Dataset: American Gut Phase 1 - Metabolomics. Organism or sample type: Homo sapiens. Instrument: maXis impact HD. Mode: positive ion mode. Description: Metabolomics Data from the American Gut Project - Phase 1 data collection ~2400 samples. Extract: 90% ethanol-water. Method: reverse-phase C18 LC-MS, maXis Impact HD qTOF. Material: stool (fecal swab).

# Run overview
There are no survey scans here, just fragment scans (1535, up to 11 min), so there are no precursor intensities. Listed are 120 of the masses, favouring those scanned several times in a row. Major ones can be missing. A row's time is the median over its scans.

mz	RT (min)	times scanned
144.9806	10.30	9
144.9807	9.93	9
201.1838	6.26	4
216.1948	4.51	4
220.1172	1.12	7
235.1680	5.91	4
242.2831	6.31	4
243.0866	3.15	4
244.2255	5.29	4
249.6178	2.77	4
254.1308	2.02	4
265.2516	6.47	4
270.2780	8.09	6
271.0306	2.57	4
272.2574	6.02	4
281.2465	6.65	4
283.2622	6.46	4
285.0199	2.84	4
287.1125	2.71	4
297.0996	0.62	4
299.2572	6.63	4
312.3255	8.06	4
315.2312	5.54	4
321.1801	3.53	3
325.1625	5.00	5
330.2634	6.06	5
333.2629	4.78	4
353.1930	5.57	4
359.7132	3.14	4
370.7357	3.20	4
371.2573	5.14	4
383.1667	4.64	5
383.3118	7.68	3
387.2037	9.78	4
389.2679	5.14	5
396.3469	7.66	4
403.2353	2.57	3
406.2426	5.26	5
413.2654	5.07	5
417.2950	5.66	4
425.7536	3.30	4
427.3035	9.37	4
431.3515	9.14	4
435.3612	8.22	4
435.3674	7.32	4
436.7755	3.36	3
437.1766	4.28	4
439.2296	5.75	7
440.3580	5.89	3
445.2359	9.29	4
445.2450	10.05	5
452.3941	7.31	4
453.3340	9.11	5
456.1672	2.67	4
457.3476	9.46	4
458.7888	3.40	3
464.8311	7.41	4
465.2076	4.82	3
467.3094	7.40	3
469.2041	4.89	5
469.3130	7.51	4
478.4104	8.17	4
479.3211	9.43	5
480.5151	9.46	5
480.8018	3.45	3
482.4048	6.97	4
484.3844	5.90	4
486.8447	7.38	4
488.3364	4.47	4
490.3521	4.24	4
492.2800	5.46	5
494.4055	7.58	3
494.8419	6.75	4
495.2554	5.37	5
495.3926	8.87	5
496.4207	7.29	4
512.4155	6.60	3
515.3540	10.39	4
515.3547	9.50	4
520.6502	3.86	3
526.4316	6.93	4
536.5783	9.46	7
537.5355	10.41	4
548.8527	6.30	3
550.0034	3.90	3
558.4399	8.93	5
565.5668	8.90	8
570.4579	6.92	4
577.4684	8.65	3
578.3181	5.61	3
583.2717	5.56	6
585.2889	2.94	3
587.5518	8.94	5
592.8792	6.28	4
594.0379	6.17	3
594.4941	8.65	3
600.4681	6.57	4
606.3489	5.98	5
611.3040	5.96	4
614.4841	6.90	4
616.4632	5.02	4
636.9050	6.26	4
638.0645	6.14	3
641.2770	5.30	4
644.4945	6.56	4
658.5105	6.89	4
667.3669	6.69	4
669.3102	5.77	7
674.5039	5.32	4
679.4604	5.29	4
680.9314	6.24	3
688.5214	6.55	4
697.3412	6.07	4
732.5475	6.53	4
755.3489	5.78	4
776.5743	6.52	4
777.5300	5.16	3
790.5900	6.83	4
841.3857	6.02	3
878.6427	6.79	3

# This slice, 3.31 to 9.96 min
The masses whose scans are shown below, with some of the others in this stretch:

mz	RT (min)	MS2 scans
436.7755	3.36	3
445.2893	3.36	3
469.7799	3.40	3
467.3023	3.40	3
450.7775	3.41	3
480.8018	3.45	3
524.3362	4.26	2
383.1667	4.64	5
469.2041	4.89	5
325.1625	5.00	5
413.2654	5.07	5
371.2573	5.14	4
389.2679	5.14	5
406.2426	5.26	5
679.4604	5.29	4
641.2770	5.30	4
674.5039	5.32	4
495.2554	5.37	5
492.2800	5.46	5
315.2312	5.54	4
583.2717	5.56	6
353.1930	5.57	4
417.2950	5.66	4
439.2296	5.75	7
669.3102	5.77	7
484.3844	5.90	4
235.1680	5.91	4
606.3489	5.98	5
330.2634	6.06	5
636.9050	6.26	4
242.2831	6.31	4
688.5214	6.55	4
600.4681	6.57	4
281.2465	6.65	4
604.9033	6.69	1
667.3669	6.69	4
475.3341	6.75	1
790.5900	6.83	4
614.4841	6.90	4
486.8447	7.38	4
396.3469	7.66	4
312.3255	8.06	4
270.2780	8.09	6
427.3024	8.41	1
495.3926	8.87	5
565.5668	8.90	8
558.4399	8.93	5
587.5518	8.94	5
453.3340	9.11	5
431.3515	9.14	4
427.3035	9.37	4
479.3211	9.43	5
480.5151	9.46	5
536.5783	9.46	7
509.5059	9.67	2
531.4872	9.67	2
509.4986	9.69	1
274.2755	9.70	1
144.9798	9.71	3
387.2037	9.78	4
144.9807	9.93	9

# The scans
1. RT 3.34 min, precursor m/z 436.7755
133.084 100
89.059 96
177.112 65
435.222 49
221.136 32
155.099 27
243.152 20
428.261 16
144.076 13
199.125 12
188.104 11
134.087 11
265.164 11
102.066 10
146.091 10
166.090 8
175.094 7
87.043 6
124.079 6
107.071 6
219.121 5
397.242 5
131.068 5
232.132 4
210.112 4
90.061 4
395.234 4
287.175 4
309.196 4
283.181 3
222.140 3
By mass alone: 146.091 C5H12N3O2+, 89.059 C4H9O2+, 87.043 C4H7O2+. Possible markers: 89.059 (polyethylene glycol unit).

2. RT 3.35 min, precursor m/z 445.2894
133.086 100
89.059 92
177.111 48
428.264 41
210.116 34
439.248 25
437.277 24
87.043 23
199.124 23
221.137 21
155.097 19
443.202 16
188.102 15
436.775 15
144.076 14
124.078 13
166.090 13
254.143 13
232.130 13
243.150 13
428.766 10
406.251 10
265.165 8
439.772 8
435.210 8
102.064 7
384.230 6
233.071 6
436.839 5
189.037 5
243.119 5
Losses from the precursor: NH3 to 428.264. By mass alone: 144.076 C5H10N3O2+, 89.059 C4H9O2+. Possible markers: 89.059 (polyethylene glycol unit).

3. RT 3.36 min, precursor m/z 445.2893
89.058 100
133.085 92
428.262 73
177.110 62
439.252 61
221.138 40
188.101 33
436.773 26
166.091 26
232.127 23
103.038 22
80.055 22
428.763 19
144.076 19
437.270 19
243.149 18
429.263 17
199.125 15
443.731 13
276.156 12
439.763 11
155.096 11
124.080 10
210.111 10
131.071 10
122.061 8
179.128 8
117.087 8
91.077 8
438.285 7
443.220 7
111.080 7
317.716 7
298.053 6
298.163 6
Losses from the precursor: NH3 to 428.262. By mass alone: 131.071 C6H11O3+, 103.038 C4H7O3+.

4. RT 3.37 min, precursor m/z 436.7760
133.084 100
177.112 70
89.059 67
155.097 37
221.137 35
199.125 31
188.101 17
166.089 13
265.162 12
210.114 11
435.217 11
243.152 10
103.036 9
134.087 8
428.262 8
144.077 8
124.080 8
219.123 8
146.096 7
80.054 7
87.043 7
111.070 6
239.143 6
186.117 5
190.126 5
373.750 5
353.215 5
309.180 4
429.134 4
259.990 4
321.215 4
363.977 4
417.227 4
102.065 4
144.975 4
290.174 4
By mass alone: 146.096 C10H12N+, 89.059 C4H9O2+. Possible markers: 89.059 (polyethylene glycol unit).

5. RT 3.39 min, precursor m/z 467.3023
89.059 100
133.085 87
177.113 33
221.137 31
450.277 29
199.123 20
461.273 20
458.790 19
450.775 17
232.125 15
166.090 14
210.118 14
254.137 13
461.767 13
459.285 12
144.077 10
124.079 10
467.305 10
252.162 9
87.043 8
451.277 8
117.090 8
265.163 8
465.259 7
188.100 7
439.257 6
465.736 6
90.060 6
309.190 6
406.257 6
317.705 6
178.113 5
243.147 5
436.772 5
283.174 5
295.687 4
Tentative composition C26H43O7+. This scan alone may not settle the call.
Peak assignments:
  m/z 467.305 C26H43O7+ (precursor)
  m/z 309.190 C14H29O7+ loss of C12H14
  m/z 283.174 C12H27O7+ loss of C14H16
  m/z 265.163 C12H25O6+
  m/z 232.125 C18H16+•
  m/z 117.090 C6H13O2+
  m/z 87.043 C4H7O2+

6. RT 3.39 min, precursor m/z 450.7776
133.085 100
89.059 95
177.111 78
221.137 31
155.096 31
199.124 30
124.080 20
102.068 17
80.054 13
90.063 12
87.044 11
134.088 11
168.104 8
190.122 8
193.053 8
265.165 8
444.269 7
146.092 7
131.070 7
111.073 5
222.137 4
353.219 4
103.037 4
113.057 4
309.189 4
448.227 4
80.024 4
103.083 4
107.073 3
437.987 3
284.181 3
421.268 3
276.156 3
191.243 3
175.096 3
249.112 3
By mass alone: 131.070 C6H11O3+, 89.059 C4H9O2+, 87.044 C4H7O2+. Possible markers: 89.059 (polyethylene glycol unit).

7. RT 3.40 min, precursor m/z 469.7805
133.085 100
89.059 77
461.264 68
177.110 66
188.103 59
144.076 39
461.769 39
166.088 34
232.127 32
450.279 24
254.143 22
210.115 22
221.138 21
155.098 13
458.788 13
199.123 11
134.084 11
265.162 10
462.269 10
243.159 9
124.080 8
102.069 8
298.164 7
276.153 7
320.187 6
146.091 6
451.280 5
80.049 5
By mass alone: 144.076 C5H10N3O2+, 89.059 C4H9O2+, 80.049 C5H6N+. Possible markers: 89.059 (polyethylene glycol unit).

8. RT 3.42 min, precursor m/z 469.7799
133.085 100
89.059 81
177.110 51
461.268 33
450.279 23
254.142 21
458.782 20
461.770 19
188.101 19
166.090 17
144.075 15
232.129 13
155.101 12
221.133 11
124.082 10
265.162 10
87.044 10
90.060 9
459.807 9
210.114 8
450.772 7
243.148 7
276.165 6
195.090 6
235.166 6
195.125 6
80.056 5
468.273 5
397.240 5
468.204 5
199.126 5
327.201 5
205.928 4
By mass alone: 89.059 C4H9O2+, 87.044 C4H7O2+. Possible markers: 89.059 (polyethylene glycol unit).

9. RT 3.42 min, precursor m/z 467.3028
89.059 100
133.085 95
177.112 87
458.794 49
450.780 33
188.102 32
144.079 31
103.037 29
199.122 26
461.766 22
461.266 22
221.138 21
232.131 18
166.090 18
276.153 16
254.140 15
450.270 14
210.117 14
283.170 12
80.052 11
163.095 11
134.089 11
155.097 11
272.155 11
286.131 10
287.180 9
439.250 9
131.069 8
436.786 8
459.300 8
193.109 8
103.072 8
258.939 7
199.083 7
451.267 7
Tentative composition C26H43O7+. This scan alone may not settle the call.

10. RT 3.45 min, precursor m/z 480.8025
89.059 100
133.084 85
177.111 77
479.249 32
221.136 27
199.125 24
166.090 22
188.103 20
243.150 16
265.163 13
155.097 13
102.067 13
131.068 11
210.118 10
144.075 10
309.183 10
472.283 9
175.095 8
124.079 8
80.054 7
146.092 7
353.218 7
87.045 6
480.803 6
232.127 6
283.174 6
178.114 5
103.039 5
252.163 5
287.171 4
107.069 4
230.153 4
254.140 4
By mass alone: 146.092 C5H12N3O2+, 103.039 C4H7O3+, 89.059 C4H9O2+. Possible markers: 89.059 (polyethylene glycol unit).

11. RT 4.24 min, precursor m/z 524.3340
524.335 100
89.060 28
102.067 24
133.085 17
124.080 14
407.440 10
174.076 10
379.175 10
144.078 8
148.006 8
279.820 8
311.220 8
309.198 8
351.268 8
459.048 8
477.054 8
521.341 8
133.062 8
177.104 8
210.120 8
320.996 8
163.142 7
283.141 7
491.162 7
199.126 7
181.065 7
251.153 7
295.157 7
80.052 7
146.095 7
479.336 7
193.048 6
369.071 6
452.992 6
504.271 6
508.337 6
By mass alone: 89.060 C4H9O2+. Possible markers: 89.060 (polyethylene glycol unit).

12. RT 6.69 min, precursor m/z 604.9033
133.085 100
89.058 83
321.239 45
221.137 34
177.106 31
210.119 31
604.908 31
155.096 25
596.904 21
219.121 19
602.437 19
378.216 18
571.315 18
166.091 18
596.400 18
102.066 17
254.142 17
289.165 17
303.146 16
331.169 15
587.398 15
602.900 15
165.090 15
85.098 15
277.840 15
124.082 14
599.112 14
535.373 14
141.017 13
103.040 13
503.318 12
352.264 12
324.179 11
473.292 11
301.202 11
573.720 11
By mass alone: 103.040 C4H7O3+, 102.066 C3H8N3O+.

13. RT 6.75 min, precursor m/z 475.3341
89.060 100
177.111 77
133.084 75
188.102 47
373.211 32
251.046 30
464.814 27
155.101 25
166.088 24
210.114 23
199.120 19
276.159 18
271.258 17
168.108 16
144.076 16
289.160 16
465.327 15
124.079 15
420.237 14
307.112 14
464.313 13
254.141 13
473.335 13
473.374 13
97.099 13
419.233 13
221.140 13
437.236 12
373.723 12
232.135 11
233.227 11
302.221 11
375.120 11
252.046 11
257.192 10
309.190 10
By mass alone: 144.076 C5H10N3O2+, 89.060 C4H9O2+. Possible markers: 89.060 (polyethylene glycol unit).

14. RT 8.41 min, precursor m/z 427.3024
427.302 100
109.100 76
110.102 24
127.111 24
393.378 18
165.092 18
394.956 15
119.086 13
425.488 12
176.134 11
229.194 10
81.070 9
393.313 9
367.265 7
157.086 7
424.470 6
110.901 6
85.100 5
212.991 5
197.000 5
Losses from the precursor: H2S to 393.313. By mass alone: 165.092 C10H13O2+, 157.086 C8H13O3+, 119.086 C9H11+, 81.070 C6H9+.

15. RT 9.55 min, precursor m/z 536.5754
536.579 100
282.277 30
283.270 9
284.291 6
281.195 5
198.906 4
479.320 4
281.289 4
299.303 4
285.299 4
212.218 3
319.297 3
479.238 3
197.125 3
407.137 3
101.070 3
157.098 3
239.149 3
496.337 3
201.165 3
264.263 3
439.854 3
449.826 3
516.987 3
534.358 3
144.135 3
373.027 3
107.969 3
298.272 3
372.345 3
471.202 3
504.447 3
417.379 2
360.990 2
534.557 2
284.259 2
Tentative composition C36H74NO+.

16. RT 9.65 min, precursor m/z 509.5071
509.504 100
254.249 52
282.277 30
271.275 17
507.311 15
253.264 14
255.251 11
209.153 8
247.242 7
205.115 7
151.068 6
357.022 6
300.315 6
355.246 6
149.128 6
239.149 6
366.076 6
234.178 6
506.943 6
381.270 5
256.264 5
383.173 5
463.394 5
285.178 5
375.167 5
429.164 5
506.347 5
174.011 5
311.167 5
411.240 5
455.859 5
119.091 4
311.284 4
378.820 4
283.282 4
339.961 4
Tentative composition C32H65N2O2+. This scan alone may not settle the call.
Peak assignments:
  m/z 509.504 C32H65N2O2+ (precursor)
  m/z 282.277 C18H36NO+
  m/z 271.275 C16H35N2O+
  m/z 256.264 C16H34NO+
  m/z 254.249 C16H32NO+
  m/z 253.264 C16H33N2+
  m/z 247.242 C18H31+
  m/z 209.153 C13H21O2+
  m/z 149.128 C6H17N2O2+
Possible structures for C32H64N2O2 [M+H]+ (probability):
  N-[2-(tetradecanoylamino)ethyl]hexadecanamide, CCCCCCCCCCCCCCCC(=O)NCCNC(=O)CCCCCCCCCCCCC (9%)
  N-[4-(tetradecanoylamino)butyl]tetradecanamide, CCCCCCCCCCCCCC(=O)NCCCCNC(=O)CCCCCCCCCCCCC (3%)
  not listed (88%)

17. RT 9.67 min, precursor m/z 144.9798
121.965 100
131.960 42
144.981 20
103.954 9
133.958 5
Reads as inorganic or metal-containing ion.

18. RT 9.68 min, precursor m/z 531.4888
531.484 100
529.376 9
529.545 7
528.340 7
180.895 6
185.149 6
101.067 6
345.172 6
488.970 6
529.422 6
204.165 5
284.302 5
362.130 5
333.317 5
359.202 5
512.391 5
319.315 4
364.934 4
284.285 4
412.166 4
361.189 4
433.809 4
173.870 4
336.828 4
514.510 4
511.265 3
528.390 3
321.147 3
Tentative composition C32H64N2NaO2+. Another ion of the same compound would help confirm this.

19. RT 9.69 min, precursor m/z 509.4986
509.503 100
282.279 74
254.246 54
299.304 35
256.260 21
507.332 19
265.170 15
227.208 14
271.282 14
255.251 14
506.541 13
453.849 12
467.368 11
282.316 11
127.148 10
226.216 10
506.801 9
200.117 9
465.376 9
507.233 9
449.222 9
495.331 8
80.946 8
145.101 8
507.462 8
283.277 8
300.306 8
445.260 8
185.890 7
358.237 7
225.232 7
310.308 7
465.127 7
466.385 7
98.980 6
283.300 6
By mass alone: 145.101 C11H13+, 127.148 C9H19+.

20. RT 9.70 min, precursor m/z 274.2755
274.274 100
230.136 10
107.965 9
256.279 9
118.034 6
Tentative composition C16H36NO2+. This scan alone may not settle the call.

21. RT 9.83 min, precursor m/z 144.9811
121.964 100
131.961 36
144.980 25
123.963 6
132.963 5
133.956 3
Reads as inorganic or metal-containing ion.

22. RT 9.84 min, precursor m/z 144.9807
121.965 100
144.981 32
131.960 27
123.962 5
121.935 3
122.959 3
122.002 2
Reads as inorganic or metal-containing ion.

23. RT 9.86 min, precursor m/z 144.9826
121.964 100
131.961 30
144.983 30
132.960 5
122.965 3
Reads as inorganic or metal-containing ion.

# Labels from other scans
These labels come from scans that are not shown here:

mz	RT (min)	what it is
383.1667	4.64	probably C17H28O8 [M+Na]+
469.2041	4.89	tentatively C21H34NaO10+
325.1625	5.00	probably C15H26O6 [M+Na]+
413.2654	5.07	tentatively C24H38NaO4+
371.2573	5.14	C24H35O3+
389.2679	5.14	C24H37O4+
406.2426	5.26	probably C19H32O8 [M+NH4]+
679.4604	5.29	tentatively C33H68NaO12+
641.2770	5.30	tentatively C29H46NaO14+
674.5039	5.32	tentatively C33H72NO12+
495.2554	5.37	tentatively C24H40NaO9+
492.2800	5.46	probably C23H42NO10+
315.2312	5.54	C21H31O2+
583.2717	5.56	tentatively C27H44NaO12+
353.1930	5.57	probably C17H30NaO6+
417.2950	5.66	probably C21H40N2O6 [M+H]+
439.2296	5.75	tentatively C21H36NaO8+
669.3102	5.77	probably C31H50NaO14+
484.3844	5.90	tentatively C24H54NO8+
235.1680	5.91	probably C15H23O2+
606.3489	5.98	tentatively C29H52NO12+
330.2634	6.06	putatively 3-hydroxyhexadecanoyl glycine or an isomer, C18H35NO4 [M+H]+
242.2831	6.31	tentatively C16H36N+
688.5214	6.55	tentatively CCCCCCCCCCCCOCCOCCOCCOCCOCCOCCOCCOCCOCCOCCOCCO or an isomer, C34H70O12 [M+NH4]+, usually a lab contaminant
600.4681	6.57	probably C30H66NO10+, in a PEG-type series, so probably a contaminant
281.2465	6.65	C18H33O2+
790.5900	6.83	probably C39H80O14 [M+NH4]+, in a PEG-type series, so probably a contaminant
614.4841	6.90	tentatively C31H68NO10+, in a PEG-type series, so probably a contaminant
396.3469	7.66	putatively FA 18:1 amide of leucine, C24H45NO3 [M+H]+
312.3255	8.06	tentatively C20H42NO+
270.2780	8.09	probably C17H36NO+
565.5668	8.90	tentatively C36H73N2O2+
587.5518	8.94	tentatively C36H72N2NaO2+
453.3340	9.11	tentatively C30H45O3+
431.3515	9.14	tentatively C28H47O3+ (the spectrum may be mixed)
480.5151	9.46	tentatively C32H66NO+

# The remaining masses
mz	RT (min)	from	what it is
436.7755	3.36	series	likely a PEG-type polymer or detergent, in a series with steps of C2H4O
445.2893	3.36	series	likely a PEG-type polymer or detergent, in a series with steps of C2H4O
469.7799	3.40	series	likely a PEG-type polymer or detergent, in a series with steps of C2H4O
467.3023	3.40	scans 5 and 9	tentatively C26H43O7+, in a PEG-type series, so probably a contaminant
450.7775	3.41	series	likely a PEG-type polymer or detergent, in a series with steps of C2H4O
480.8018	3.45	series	likely a PEG-type polymer or detergent, in a series with steps of C2H4O
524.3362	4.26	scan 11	not assigned
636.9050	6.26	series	likely a PEG-type polymer or detergent, in a series with steps of C2H4O
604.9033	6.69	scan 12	not assigned
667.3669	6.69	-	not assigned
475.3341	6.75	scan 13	not assigned
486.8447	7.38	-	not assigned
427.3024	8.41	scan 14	not assigned
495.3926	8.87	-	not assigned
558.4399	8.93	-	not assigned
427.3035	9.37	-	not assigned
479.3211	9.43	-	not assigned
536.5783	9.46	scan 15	tentatively C36H74NO+
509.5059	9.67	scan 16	tentatively C32H65N2O2+
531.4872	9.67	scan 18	tentatively C32H64N2NaO2+
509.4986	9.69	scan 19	not assigned
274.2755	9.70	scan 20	tentatively C16H36NO2+
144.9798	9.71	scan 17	probably an inorganic or metal-containing ion
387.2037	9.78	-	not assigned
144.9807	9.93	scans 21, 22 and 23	probably an inorganic or metal-containing ion